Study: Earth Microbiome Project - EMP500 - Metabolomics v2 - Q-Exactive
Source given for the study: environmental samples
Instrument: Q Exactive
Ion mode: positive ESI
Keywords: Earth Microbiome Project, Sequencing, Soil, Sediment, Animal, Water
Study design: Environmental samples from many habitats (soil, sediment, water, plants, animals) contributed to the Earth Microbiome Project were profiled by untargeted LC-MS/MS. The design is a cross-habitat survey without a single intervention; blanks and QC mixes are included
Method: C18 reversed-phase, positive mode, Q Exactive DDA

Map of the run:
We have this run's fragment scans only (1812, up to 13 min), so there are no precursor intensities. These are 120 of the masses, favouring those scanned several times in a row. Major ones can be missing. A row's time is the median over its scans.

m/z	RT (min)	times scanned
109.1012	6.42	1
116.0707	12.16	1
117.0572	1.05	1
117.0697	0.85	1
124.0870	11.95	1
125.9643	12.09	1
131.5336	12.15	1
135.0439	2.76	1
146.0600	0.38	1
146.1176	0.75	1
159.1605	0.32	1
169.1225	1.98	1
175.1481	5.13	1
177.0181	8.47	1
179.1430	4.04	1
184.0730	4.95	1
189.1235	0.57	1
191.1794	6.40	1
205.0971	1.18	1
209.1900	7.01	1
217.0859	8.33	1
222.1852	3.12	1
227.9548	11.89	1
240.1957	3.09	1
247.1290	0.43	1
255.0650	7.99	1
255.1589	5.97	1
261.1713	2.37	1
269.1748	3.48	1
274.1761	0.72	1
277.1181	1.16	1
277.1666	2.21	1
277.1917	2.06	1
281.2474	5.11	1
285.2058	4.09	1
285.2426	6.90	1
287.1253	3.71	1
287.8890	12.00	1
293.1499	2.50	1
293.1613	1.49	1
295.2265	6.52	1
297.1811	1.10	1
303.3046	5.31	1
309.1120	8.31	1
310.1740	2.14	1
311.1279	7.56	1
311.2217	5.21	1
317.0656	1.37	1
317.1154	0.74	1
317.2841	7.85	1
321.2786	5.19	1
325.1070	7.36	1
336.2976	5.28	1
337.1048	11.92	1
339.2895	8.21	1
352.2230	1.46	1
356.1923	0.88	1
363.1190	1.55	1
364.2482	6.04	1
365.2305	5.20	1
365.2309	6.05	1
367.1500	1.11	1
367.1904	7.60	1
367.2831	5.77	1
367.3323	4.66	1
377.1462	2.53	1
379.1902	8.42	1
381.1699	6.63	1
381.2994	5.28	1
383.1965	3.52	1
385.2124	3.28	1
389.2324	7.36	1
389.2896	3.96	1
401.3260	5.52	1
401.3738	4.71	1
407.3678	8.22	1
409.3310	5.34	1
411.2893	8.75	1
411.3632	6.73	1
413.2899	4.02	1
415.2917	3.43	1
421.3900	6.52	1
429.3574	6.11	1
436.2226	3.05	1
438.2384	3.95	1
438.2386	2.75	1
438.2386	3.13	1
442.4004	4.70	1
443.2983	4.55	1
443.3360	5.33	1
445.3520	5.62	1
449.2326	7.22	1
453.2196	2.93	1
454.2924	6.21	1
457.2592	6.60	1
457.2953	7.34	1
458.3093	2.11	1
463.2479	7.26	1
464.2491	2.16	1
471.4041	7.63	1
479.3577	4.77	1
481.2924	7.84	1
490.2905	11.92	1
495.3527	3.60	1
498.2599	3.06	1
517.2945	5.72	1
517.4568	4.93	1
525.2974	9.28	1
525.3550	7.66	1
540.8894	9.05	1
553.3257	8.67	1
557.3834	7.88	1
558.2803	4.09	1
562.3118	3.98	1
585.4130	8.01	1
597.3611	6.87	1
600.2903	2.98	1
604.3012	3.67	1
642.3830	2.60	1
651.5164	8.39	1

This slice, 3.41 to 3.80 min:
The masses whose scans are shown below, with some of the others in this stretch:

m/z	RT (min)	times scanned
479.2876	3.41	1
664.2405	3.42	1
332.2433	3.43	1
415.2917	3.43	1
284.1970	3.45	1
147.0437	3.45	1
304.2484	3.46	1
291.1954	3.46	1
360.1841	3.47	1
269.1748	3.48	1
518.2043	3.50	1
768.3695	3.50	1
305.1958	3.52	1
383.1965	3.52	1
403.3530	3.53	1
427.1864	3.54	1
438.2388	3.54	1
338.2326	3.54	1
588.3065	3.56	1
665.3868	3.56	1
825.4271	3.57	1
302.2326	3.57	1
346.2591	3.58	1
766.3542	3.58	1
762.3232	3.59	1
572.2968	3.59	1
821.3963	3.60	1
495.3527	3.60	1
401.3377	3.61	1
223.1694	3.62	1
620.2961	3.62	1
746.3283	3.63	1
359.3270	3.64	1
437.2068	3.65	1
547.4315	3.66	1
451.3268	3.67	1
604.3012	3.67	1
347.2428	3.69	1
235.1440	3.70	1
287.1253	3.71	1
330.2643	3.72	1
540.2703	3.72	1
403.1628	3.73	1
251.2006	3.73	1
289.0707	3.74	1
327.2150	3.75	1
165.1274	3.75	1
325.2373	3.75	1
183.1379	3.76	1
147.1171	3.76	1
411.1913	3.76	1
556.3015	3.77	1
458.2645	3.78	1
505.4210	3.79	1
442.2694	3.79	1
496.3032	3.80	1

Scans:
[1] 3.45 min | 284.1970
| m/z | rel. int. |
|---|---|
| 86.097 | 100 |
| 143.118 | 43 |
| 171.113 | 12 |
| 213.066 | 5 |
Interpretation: Ion formula probably C14H26N3O3+. May be an in-source fragment. (p = 0.71).
Assigned peaks:
86.097 C5H12N+ (loss of C9H14N2O3)
143.118 C7H15N2O+ (loss of C7H11NO2)
171.113 C8H15N2O2+ (loss of C6H11NO)

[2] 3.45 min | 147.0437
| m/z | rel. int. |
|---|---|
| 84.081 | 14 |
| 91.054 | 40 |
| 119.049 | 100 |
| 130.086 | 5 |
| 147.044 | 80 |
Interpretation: Mass differences fit CO to 119.049. By mass alone: 91.054 C7H7+, 84.081 C5H10N+. Formula: undetermined. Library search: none.

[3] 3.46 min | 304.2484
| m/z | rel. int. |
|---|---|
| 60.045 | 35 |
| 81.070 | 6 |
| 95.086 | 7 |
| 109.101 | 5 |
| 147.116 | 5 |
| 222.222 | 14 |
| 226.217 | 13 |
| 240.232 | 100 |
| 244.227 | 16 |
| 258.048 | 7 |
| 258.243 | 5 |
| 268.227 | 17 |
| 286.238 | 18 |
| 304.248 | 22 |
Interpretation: Ion C16H34NO4+, likely [M+H]+ of C16H33NO4; structure open. (p = 0.92).
Assigned peaks:
60.045 C2H6NO+
81.070 C6H9+
95.086 C7H11+
109.101 C8H13+
147.116 C11H15+
222.222 C15H28N+
226.217 C14H28NO+ (loss of C2H6O3)
240.232 C15H30NO+ (loss of CH2O2 + H2O)
244.227 C14H30NO2+ (loss of C2H4O2)
258.243 C15H32NO2+ (loss of CH2O2)
268.227 C16H30NO2+ (loss of 2 H2O)
286.238 C16H32NO3+ (loss of H2O)
304.248 C16H34NO4+ (precursor)

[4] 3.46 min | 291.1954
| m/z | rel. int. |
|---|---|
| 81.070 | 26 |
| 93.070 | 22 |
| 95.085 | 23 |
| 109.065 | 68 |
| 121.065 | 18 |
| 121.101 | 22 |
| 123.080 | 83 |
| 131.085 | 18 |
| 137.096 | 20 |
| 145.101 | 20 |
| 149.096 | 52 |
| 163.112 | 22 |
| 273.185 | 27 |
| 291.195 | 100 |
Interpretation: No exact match. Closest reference: 8-[3-oxo-2-[(E)-pent-2-enyl]cyclopenten-1-yl]octanoic acid, CCC=CCC1=C(CCCCCCCC(=O)O)CCC1=O ([M+H]+ 293.2111), shifted by -2.0157 (-H2). Formula C18H26O3, [M+H]+. The formula is firmer than the structure.
Assigned peaks:
81.070 C6H9+
93.070 C7H9+ (loss of C11H18O3)
95.085 C7H11+ (loss of C11H16O3)
109.065 C7H9O+ (loss of C11H18O2)
121.065 C8H9O+ (loss of C10H18O2)
123.080 C8H11O+ (loss of C10H16O2)
131.085 C10H11+ (loss of C8H16O3)
137.096 C9H13O+ (loss of C9H14O2)
145.101 C11H13+ (loss of C7H14O3)
149.096 C10H13O+ (loss of C8H14O2)
163.112 C11H15O+ (loss of C7H12O2)
273.185 C18H25O2+ (loss of H2O)
291.195 C18H27O3+ (precursor)

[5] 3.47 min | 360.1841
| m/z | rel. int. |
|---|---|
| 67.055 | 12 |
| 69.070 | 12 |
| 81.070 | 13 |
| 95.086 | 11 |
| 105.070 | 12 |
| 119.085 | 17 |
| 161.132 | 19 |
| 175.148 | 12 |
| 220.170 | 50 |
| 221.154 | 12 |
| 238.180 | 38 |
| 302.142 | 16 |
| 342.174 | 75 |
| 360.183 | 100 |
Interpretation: Composition C17H30NO5S+; not identified further. (p = 0.97).
Assigned peaks:
67.055 C5H7+
69.070 C5H9+
81.070 C6H9+
95.086 C7H11+
105.070 C8H9+
119.085 C9H11+
161.132 C12H17+ (loss of C5H13NO5S)
175.148 C13H19+ (loss of C4H11NO5S)
220.170 C14H22NO+ (loss of C3H8O4S)
221.154 C14H21O2+ (loss of C3H9NO3S)
238.180 C14H24NO2+ (loss of C3H6O3S)
302.142 C14H24NO4S+ (loss of C3H6O)
342.174 C17H28NO4S+ (loss of H2O)
360.183 C17H30NO5S+ (precursor)

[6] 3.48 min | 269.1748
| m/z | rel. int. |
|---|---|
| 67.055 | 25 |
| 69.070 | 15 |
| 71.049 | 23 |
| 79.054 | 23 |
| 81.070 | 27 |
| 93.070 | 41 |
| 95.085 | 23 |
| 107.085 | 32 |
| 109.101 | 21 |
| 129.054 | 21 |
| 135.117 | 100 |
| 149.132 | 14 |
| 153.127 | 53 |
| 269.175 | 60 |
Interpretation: Composition C15H25O4+; not identified further. (p = 1.00).
Assigned peaks:
67.055 C5H7+
69.070 C5H9+
71.049 C4H7O+ (loss of C11H18O3)
79.054 C6H7+ (loss of C9H18O4)
81.070 C6H9+ (loss of C9H16O4)
93.070 C7H9+ (loss of C8H16O4)
95.085 C7H11+ (loss of C8H14O4)
107.085 C8H11+ (loss of C7H14O4)
109.101 C8H13+ (loss of C7H12O4)
129.054 C6H9O3+ (loss of C9H16O)
149.132 C11H17+ (loss of C4H8O4)
153.127 C10H17O+ (loss of C5H8O3)
269.175 C15H25O4+ (precursor)

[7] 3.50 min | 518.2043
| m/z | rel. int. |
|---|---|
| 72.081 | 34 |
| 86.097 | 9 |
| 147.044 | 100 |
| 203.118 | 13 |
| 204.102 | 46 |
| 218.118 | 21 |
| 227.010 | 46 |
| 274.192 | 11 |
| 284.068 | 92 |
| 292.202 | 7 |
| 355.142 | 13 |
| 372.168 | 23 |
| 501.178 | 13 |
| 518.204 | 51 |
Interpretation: Mass differences fit NH3 to 501.178. Tentative formulas, best first: C25H33N3O7P+ 0.52; C26H33ClN3O6+ 0.08. If right, neutral C25H32N3O7P, [M+H]+. If C25H33N3O7P+: assigned ions: 501.178 C25H30N2O7P+, 372.168 C16H27N3O5P+, 355.142 C16H24N2O5P+, 292.202 C16H26N3O2+, 284.068 C12H15NO5P+, 274.192 C16H24N3O+, 227.010 C9H8O5P+, 218.118 C13H16NO2+, 204.102 C12H14NO2+, 203.118 C12H15N2O+, 147.044 C9H7O2+, 86.097 C5H12N+, 72.081 C4H10N+. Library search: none.

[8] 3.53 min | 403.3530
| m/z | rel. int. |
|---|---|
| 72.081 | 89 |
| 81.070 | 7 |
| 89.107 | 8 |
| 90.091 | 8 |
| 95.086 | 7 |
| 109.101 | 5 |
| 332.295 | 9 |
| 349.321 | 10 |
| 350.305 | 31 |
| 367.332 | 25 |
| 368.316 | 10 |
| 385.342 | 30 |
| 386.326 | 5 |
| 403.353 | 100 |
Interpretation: Formula only (level 4): C22H46N2O4, [M+H]+.
Assigned peaks:
72.081 C4H10N+
81.070 C6H9+
89.107 C4H13N2+
90.091 C4H12NO+
95.086 C7H11+
109.101 C8H13+
332.295 C22H38NO+
349.321 C22H41N2O+ (loss of 3 H2O)
350.305 C22H40NO2+ (loss of 2 H2O + NH3)
367.332 C22H43N2O2+ (loss of 2 H2O)
368.316 C22H42NO3+ (loss of H2O + NH3)
385.342 C22H45N2O3+ (loss of H2O)
386.326 C22H44NO4+ (loss of NH3)
403.353 C22H47N2O4+ (precursor)

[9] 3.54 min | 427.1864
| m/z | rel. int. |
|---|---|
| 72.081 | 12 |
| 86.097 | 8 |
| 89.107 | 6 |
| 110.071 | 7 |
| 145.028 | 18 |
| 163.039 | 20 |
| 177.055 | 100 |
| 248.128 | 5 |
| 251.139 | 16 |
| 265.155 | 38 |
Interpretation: Ion C23H27N2O6+, likely [M+H]+ of C23H26N2O6; structure open. (p = 0.98). Class: Phenols.
Assigned peaks:
72.081 C4H10N+
86.097 C5H12N+
89.107 C4H13N2+
145.028 C9H5O2+
163.039 C9H7O3+
177.055 C10H9O3+
248.128 C14H18NO3+ (loss of C9H9NO3)
251.139 C13H19N2O3+ (loss of C10H8O3)
265.155 C14H21N2O3+ (loss of C9H6O3)
Candidates for C23H26N2O6 [M+H]+, with the chance of each:
COc1cc(C=CC(=O)NCCCCNC(=O)C=Cc2ccc(O)c(O)c2)ccc1O (in silico), p=0.20
something else, p=0.80

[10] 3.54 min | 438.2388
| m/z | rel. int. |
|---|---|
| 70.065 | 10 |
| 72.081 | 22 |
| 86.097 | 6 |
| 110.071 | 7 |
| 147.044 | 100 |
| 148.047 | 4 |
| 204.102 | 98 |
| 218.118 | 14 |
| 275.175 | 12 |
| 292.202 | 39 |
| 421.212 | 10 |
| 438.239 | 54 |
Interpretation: Composition C25H32N3O4+; not identified further. (p = 1.00).
Assigned peaks:
70.065 C4H8N+
72.081 C4H10N+
86.097 C5H12N+
110.071 C5H8N3+
147.044 C9H7O2+
204.102 C12H14NO2+
218.118 C13H16NO2+
275.175 C16H23N2O2+ (loss of C9H9NO2)
292.202 C16H26N3O2+ (loss of C9H6O2)
421.212 C25H29N2O4+ (loss of NH3)
438.239 C25H32N3O4+ (precursor)

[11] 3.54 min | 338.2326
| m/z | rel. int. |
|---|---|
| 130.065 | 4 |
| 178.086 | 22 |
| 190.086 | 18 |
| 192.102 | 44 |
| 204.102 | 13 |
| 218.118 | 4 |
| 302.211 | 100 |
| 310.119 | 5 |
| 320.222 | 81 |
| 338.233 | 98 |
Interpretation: Ion C19H32NO4+, likely [M+H]+ of C19H31NO4; structure open. (p = 0.92).
Assigned peaks:
130.065 C9H8N+
178.086 C10H12NO2+ (loss of C9H20O2)
192.102 C11H14NO2+ (loss of C8H18O2)
302.211 C19H28NO2+ (loss of 2 H2O)
320.222 C19H30NO3+ (loss of H2O)
338.233 C19H32NO4+ (precursor)
Candidates for C19H31NO4 [M+H]+, with the chance of each:
COc1c(C)[nH]c2c(c1=O)C(CCCCCCC(C)O)CCC2O (in silico), p=0.07
COc1c(CO)[nH]c2c(c1=O)C(CCCCCCC(C)O)CCC2 (in silico), p=0.04
something else, p=0.89

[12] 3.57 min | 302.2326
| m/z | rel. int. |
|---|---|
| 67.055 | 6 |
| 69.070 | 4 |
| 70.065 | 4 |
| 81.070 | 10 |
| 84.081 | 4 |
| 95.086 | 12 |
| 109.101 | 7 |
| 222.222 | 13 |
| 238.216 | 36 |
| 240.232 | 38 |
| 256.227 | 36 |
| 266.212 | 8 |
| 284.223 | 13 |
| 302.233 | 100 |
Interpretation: Composition C16H32NO4+; not identified further. (p = 0.96).
Assigned peaks:
67.055 C5H7+
69.070 C5H9+
70.065 C4H8N+
81.070 C6H9+
84.081 C5H10N+
95.086 C7H11+
109.101 C8H13+ (loss of C8H19NO4)
222.222 C15H28N+ (loss of CH4O4)
238.216 C15H28NO+ (loss of CH2O2 + H2O)
240.232 C15H30NO+ (loss of CH2O3)
256.227 C15H30NO2+ (loss of CH2O2)
266.212 C16H28NO2+ (loss of 2 H2O)
284.223 C16H30NO3+ (loss of H2O)
302.233 C16H32NO4+ (precursor)

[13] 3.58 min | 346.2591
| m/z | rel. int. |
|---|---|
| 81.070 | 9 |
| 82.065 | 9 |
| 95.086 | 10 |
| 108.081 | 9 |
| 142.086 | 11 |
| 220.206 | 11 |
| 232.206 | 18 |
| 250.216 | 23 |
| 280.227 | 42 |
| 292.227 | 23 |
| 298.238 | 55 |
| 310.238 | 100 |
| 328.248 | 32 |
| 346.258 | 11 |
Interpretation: Ion C18H36NO5+, likely [M+H]+ of C18H35NO5; structure open. (p = 0.98).
Assigned peaks:
81.070 C6H9+
82.065 C5H8N+
95.086 C7H11+
108.081 C7H10N+
142.086 C7H12NO2+
220.206 C15H26N+
232.206 C16H26N+
250.216 C16H28NO+
280.227 C17H30NO2+
292.227 C18H30NO2+ (loss of 3 H2O)
298.238 C17H32NO3+ (loss of CH4O2)
310.238 C18H32NO3+ (loss of 2 H2O)
328.248 C18H34NO4+ (loss of H2O)
346.258 C18H36NO5+ (precursor)

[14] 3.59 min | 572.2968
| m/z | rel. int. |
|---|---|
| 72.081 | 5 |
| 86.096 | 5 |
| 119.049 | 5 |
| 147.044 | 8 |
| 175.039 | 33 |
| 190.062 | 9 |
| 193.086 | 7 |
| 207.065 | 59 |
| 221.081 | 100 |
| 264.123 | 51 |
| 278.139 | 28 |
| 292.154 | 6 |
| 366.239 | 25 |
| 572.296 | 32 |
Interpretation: Ion C30H42N3O8+, likely [M+H]+ of C30H41N3O8; structure open. (p = 0.96).
Assigned peaks:
72.081 C4H10N+
86.096 C5H12N+
119.049 C8H7O+
147.044 C9H7O2+
175.039 C10H7O3+
193.086 C11H13O3+
207.065 C11H11O4+
221.081 C12H13O4+
264.123 C14H18NO4+
278.139 C15H20NO4+
292.154 C16H22NO4+
366.239 C19H32N3O4+
572.296 C30H42N3O8+ (precursor)
Candidates for C30H41N3O8 [M+H]+, with the chance of each:
COc1cc(C=CC(=O)NCCCNCCCCNC(=O)C=Cc2cc(OC)c(OC)c(OC)c2)cc(OC)c1O (in silico), p=0.08
COc1cc(C=CC(=O)NCCCCNCCCCNC(=O)C=Cc2cc(OC)c(O)c(OC)c2)cc(OC)c1O (in silico), p=0.05
something else, p=0.87

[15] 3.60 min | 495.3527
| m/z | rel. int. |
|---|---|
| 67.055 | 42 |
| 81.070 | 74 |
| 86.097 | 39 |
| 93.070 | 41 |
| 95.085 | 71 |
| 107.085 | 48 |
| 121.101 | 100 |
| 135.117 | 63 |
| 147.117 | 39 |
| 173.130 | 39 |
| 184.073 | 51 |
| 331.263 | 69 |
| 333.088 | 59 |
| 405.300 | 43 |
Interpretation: By mass alone: 147.117 C11H15+, 107.085 C8H11+, 95.085 C7H11+, 93.070 C7H9+, 86.097 C5H12N+, 81.070 C6H9+, 67.055 C5H7+. Formula: undetermined. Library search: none.

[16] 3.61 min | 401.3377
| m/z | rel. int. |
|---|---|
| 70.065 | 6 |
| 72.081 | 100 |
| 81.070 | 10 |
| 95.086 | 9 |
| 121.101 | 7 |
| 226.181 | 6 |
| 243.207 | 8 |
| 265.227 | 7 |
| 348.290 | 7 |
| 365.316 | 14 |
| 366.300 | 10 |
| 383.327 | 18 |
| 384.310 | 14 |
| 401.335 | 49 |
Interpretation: Ion C22H45N2O4+, likely [M+H]+ of C22H44N2O4; structure open. (p = 0.93).
Assigned peaks:
70.065 C4H8N+
72.081 C4H10N+
81.070 C6H9+
95.086 C7H11+
226.181 C13H24NO2+ (loss of C9H21NO2)
243.207 C13H27N2O2+ (loss of C9H18O2)
348.290 C22H38NO2+ (loss of 2 H2O + NH3)
365.316 C22H41N2O2+ (loss of 2 H2O)
366.300 C22H40NO3+ (loss of H2O + NH3)
383.327 C22H43N2O3+ (loss of H2O)
384.310 C22H42NO4+ (loss of NH3)
401.335 C22H45N2O4+ (precursor)

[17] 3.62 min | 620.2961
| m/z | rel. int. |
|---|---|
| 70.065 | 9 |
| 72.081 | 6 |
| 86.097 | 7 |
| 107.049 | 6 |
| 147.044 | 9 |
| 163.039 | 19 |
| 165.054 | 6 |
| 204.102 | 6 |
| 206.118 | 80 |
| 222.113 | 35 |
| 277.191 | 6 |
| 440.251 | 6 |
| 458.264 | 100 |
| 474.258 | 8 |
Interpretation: By mass alone: 107.049 C7H7O+, 86.097 C5H12N+, 72.081 C4H10N+, 70.065 C4H8N+. Tentative formulas, best first: C34H42N3O8+ 0.11. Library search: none.

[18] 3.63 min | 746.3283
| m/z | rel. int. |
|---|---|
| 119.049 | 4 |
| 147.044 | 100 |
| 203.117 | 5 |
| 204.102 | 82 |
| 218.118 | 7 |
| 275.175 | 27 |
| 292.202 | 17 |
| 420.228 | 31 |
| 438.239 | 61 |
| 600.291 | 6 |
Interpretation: Tentative formulas, best first: C40H48N3O11+ 0.17. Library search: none.

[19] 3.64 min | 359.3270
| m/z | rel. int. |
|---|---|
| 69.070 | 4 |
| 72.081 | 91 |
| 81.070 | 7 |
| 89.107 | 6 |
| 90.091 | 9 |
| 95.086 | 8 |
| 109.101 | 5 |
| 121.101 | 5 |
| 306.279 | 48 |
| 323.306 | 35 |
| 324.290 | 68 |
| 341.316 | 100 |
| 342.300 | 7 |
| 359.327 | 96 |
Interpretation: Ion C20H43N2O3+, likely [M+H]+ of C20H42N2O3; structure open. (p = 0.96).
Assigned peaks:
69.070 C5H9+
72.081 C4H10N+
81.070 C6H9+
89.107 C4H13N2+
90.091 C4H12NO+
95.086 C7H11+
109.101 C8H13+
306.279 C20H36NO+ (loss of 2 H2O + NH3)
323.306 C20H39N2O+ (loss of 2 H2O)
324.290 C20H38NO2+ (loss of H2O + NH3)
341.316 C20H41N2O2+ (loss of H2O)
342.300 C20H40NO3+ (loss of NH3)
359.327 C20H43N2O3+ (precursor)
Candidates for C20H42N2O3 [M+H]+, with the chance of each:
NCCCCNC(=O)CCCCCCCCC(O)CCCCCCO (in silico), p=0.09
NCCCCNC(=O)CCCCCCCC(O)CCCCCCCO (in silico), p=0.07
something else, p=0.84

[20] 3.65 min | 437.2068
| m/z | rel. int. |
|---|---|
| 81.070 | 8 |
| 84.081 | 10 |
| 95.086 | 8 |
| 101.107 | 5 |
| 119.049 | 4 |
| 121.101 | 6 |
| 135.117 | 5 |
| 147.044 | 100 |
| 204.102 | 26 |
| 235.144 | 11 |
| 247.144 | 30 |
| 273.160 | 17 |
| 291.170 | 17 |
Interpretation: Ion formula probably C25H29N2O5+. (p = 0.79).
Assigned peaks:
81.070 C6H9+
84.081 C5H10N+
95.086 C7H11+
101.107 C5H13N2+
119.049 C8H7O+
147.044 C9H7O2+
204.102 C12H14NO2+
235.144 C13H19N2O2+
247.144 C14H19N2O2+ (loss of C11H10O3)
273.160 C16H21N2O2+ (loss of C9H8O3)
291.170 C16H23N2O3+ (loss of C9H6O2)

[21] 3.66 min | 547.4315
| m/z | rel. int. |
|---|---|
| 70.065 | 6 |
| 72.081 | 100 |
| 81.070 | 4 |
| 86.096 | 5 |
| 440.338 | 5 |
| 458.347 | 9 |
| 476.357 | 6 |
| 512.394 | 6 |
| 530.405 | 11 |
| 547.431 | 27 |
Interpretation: Ion formula probably C29H59N2O7+. (p = 0.76).
Assigned peaks:
70.065 C4H8N+
72.081 C4H10N+
81.070 C6H9+
86.096 C5H12N+
458.347 C25H48NO6+ (loss of C4H11NO)
476.357 C25H50NO7+ (loss of C4H9N)
512.394 C29H54NO6+ (loss of H2O + NH3)
530.405 C29H56NO7+ (loss of NH3)
547.431 C29H59N2O7+ (precursor)

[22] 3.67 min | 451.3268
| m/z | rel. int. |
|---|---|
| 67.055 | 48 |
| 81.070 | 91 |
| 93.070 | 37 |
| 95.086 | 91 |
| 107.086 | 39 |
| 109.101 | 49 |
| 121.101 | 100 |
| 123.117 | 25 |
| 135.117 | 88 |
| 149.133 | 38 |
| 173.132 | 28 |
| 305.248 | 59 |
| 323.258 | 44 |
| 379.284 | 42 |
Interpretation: Tentative formulas, best first: C23H47O8+ 0.87. If right, neutral C23H46O8, [M+H]+. If C23H47O8+: fragments: 379.284 C23H39O4+, 323.258 C20H35O3+, 305.248 C20H33O2+, 173.132 C13H17+, 149.133 C11H17+, 109.101 C8H13+, 107.086 C8H11+, 95.086 C7H11+, 93.070 C7H9+, 81.070 C6H9+, 67.055 C5H7+. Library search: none.

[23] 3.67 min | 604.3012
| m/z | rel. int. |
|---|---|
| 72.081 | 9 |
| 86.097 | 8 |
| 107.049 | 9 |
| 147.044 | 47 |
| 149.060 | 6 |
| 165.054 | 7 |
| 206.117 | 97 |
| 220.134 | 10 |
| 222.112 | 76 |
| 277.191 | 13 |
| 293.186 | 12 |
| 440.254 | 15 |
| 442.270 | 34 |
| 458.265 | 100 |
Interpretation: By mass alone: 107.049 C7H7O+, 86.097 C5H12N+, 72.081 C4H10N+. Tentative formulas, best first: C34H42N3O7+ 0.20. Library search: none.

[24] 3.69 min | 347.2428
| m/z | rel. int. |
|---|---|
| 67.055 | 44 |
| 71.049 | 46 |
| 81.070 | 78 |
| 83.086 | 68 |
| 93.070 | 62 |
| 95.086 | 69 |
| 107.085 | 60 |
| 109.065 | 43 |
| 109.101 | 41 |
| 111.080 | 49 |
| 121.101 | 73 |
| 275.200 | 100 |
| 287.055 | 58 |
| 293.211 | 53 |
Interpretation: Mass differences fit 3 H2O to 293.211. By mass alone: 111.080 C7H11O+, 109.101 C8H13+, 109.065 C7H9O+, 107.085 C8H11+, 95.086 C7H11+, 93.070 C7H9+, 83.086 C6H11+, 81.070 C6H9+, 71.049 C4H7O+, 67.055 C5H7+. Formula: undetermined. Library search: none.

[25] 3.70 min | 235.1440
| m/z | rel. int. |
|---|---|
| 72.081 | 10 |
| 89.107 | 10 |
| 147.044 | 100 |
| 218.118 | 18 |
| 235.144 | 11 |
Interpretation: Composition C13H19N2O2+; not identified further. (p = 1.00). Class: Cinnamic acids and derivatives.
Assigned peaks:
72.081 C4H10N+ (loss of C9H9NO2)
89.107 C4H13N2+ (loss of C9H6O2)
147.044 C9H7O2+ (loss of C4H12N2)
218.118 C13H16NO2+ (loss of NH3)
235.144 C13H19N2O2+ (precursor)

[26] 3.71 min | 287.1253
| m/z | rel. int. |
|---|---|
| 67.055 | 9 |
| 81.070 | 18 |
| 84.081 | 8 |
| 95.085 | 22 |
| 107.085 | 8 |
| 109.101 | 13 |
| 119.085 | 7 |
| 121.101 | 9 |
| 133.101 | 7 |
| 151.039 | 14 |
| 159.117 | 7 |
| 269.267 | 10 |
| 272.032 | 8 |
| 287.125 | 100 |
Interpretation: By mass alone: 159.117 C12H15+, 119.085 C9H11+, 109.101 C8H13+, 107.085 C8H11+, 95.085 C7H11+, 84.081 C5H10N+, 81.070 C6H9+, 67.055 C5H7+. Formula: undetermined. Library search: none.

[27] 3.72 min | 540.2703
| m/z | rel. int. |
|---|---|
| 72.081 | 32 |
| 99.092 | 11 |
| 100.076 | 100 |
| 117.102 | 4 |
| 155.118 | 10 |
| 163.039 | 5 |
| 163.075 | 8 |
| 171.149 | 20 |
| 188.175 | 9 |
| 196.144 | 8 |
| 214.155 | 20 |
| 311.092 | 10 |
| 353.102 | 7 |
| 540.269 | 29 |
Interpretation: Ion C29H38N3O7+, likely [M+H]+ of C29H37N3O7; structure open. (p = 0.80).
Assigned peaks:
72.081 C4H10N+
99.092 C5H11N2+
100.076 C5H10NO+
117.102 C5H13N2O+
155.118 C8H15N2O+
163.039 C9H7O3+
163.075 C10H11O2+
171.149 C9H19N2O+
188.175 C9H22N3O+
196.144 C10H18N3O+
214.155 C10H20N3O2+
311.092 C18H15O5+
353.102 C20H17O6+ (loss of C9H21N3O)
540.269 C29H38N3O7+ (precursor)

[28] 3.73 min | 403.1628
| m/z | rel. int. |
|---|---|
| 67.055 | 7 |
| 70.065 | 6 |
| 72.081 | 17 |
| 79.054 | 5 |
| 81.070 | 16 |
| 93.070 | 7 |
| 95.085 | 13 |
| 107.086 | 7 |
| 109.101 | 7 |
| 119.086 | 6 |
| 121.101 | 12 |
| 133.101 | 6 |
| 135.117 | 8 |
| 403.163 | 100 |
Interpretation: Ion formula probably C22H24N2NaO4+. This ion alone may not settle the call. (p = 0.69).
Assigned peaks:
67.055 C5H7+
70.065 C4H8N+
72.081 C4H10N+
79.054 C6H7+
81.070 C6H9+
93.070 C7H9+
95.085 C7H11+
107.086 C8H11+
109.101 C8H13+
119.086 C9H11+
403.163 C22H24N2NaO4+ (precursor)

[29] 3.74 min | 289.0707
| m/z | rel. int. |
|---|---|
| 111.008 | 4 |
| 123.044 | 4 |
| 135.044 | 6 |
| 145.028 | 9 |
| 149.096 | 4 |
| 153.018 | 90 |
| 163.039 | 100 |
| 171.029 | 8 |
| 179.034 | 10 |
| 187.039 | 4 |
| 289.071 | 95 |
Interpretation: Likely Eriodictyol, O=C1CC(c2ccc(O)c(O)c2)Oc2cc(O)cc(O)c21 or a close isomer (C15H12O6, [M+H]+). (p = 0.88). Class: Linear 1,3-diarylpropanoids.
Assigned peaks:
111.008 C5H3O3+ (loss of C10H10O3)
123.044 C7H7O2+ (loss of C8H6O4)
135.044 C8H7O2+ (loss of C7H6O4)
145.028 C9H5O2+ (loss of C6H8O4)
153.018 C7H5O4+ (loss of C8H8O2)
163.039 C9H7O3+ (loss of C6H6O3)
171.029 C7H7O5+ (loss of C8H6O)
179.034 C9H7O4+ (loss of C6H6O2)
187.039 C11H7O3+ (loss of C4H6O3)
289.071 C15H13O6+ (precursor)
Candidates for C15H12O6 [M+H]+, with the chance of each:
Eriodictyol, O=C1CC(c2ccc(O)c(O)c2)Oc2cc(O)cc(O)c21, p=0.46
2',3,4,4',6'-pentahydroxychalcone, O=C(C=Cc1ccc(O)c(O)c1)c1c(O)cc(O)cc1O, p=0.22
something else, p=0.32

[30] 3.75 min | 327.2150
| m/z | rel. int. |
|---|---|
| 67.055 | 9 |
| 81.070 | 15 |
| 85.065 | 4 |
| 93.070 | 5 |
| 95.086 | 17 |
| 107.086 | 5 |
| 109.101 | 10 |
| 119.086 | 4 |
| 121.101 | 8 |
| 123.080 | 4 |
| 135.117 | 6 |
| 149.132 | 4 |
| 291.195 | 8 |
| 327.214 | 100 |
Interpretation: By mass alone: 149.132 C11H17+, 123.080 C8H11O+, 119.086 C9H11+, 109.101 C8H13+, 107.086 C8H11+, 95.086 C7H11+, 93.070 C7H9+, 85.065 C5H9O+, 81.070 C6H9+, 67.055 C5H7+. Formula: undetermined. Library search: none.

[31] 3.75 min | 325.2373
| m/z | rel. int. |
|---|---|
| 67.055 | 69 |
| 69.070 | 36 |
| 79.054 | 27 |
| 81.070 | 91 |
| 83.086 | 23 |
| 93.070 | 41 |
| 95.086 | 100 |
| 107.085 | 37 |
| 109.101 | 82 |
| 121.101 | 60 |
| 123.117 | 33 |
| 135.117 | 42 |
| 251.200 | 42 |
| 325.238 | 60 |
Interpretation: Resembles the [M+H]+ spectrum of MG 18:3 (m/z 353.2686); the precursor differs by -C2H4. Likely C19H32O4, observed as [M+H]+. Likely change: C2H4 fewer (chain two carbons shorter). The scaffold is a hypothesis.
Assigned peaks:
67.055 C5H7+
69.070 C5H9+
79.054 C6H7+
81.070 C6H9+
83.086 C6H11+
93.070 C7H9+
95.086 C7H11+
107.085 C8H11+
109.101 C8H13+
325.238 C19H33O4+ (precursor)

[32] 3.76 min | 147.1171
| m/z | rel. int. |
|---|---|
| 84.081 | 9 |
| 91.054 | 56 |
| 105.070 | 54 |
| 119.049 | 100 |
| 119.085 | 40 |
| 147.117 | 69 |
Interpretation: Composition C11H15+; not identified further. (p = 1.00).
Assigned peaks:
91.054 C7H7+ (loss of C4H8)
105.070 C8H9+ (loss of C3H6)
119.085 C9H11+ (loss of C2H4)
147.117 C11H15+ (precursor)

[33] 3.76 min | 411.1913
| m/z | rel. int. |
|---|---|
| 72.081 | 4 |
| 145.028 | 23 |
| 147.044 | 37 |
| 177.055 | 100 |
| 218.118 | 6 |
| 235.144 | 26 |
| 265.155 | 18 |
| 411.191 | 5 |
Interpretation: Likely COc1cc(C=CC(=O)NCCCCNC(=O)C=Cc2ccc(O)cc2)ccc1O (C23H26N2O5, [M+H]+). (p = 0.73). Class: Cinnamic acids and derivatives.
Assigned peaks:
72.081 C4H10N+
145.028 C9H5O2+
147.044 C9H7O2+ coumaroyl acylium
177.055 C10H9O3+ feruloyl acylium
218.118 C13H16NO2+ from *CCCCNC(=O)C=Cc1ccc(O)cc1
235.144 C13H19N2O2+ from *NCCCCNC(=O)C=Cc1ccc(O)cc1
265.155 C14H21N2O3+ (loss of C9H6O2)
411.191 C23H27N2O5+ (precursor)
Candidates for C23H26N2O5 [M+H]+, with the chance of each:
COc1cc(C=CC(=O)NCCCCNC(=O)C=Cc2ccc(O)cc2)ccc1O, p=0.73
Coumaroyl feruloylputrescine, COc1cc(C=CC(=O)N(CCCCN)C(=O)C=Cc2ccc(O)cc2)ccc1O, p=0.04
something else, p=0.23

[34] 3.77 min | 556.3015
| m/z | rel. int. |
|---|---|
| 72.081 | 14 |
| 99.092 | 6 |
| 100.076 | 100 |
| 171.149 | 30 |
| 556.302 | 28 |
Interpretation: Ion formula probably C30H42N3O7+. (p = 0.76).
Assigned peaks:
72.081 C4H10N+
99.092 C5H11N2+
100.076 C5H10NO+
171.149 C9H19N2O+
556.302 C30H42N3O7+ (precursor)

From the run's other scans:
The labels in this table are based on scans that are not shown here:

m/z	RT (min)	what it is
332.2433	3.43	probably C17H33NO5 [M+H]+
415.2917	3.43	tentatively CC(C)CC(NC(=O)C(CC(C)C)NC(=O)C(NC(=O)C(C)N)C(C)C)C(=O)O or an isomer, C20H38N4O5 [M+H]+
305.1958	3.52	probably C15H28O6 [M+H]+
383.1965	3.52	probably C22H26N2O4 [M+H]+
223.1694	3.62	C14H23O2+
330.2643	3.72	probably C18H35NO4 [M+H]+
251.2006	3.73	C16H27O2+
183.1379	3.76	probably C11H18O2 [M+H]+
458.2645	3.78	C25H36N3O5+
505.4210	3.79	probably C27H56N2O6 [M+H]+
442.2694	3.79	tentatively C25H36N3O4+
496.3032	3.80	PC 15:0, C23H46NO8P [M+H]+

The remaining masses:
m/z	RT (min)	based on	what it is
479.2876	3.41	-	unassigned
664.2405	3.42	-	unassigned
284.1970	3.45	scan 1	tentatively C14H26N3O3+
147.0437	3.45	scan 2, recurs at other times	unassigned (perhaps background, or a peak's tail)
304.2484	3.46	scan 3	probably C16H33NO4 [M+H]+
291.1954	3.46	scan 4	probably C18H26O3 [M+H]+
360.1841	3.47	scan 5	C17H30NO5S+
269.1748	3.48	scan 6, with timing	probably [M+H-2H2O]+ of the molecule that gives 305.1958 (C15H28O6)
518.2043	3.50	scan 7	unassigned
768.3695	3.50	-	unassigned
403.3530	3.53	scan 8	probably C22H46N2O4 [M+H]+
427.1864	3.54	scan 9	probably C23H26N2O6 [M+H]+
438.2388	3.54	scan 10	C25H32N3O4+
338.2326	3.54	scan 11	probably C19H31NO4 [M+H]+
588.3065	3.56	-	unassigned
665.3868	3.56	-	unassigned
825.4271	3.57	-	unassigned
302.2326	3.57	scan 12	C16H32NO4+
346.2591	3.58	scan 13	probably C18H35NO5 [M+H]+
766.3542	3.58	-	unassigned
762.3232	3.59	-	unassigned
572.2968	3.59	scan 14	probably C30H41N3O8 [M+H]+
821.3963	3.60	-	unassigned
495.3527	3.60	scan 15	unassigned
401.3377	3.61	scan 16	probably C22H44N2O4 [M+H]+
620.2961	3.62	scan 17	unassigned
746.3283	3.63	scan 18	unassigned
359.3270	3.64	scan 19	probably C20H42N2O3 [M+H]+
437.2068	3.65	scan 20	tentatively C25H29N2O5+
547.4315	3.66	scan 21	tentatively C29H59N2O7+
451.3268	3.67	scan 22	unassigned
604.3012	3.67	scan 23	unassigned
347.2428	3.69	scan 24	unassigned
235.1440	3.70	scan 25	C13H19N2O2+
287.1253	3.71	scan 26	unassigned
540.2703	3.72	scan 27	probably C29H37N3O7 [M+H]+
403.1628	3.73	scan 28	tentatively C22H24N2NaO4+
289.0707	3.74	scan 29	likely Eriodictyol or an isomer, C15H12O6 [M+H]+
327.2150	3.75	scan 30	unassigned
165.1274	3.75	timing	probably [M+H-H2O]+ of the molecule that gives 183.1379 (C11H18O2)
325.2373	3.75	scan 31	probably C19H32O4 [M+H]+
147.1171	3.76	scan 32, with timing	probably [M+H-2H2O]+ of the molecule that gives 183.1379 (C11H18O2)
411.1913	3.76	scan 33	likely COc1cc(C=CC(=O)NCCCCNC(=O)C=Cc2ccc(O)cc2)ccc1O, C23H26N2O5 [M+H]+
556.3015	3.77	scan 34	tentatively C30H42N3O7+

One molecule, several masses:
- At 3.52 min, 2 masses probably come from one molecule, C15H28O6: 305.1958 [M+H]+ and 269.1748 [M+H-2H2O]+.
- At 3.76 min, 3 masses probably come from one molecule, C11H18O2: 183.1379 [M+H]+, 165.1274 [M+H-H2O]+ and 147.1171 [M+H-2H2O]+.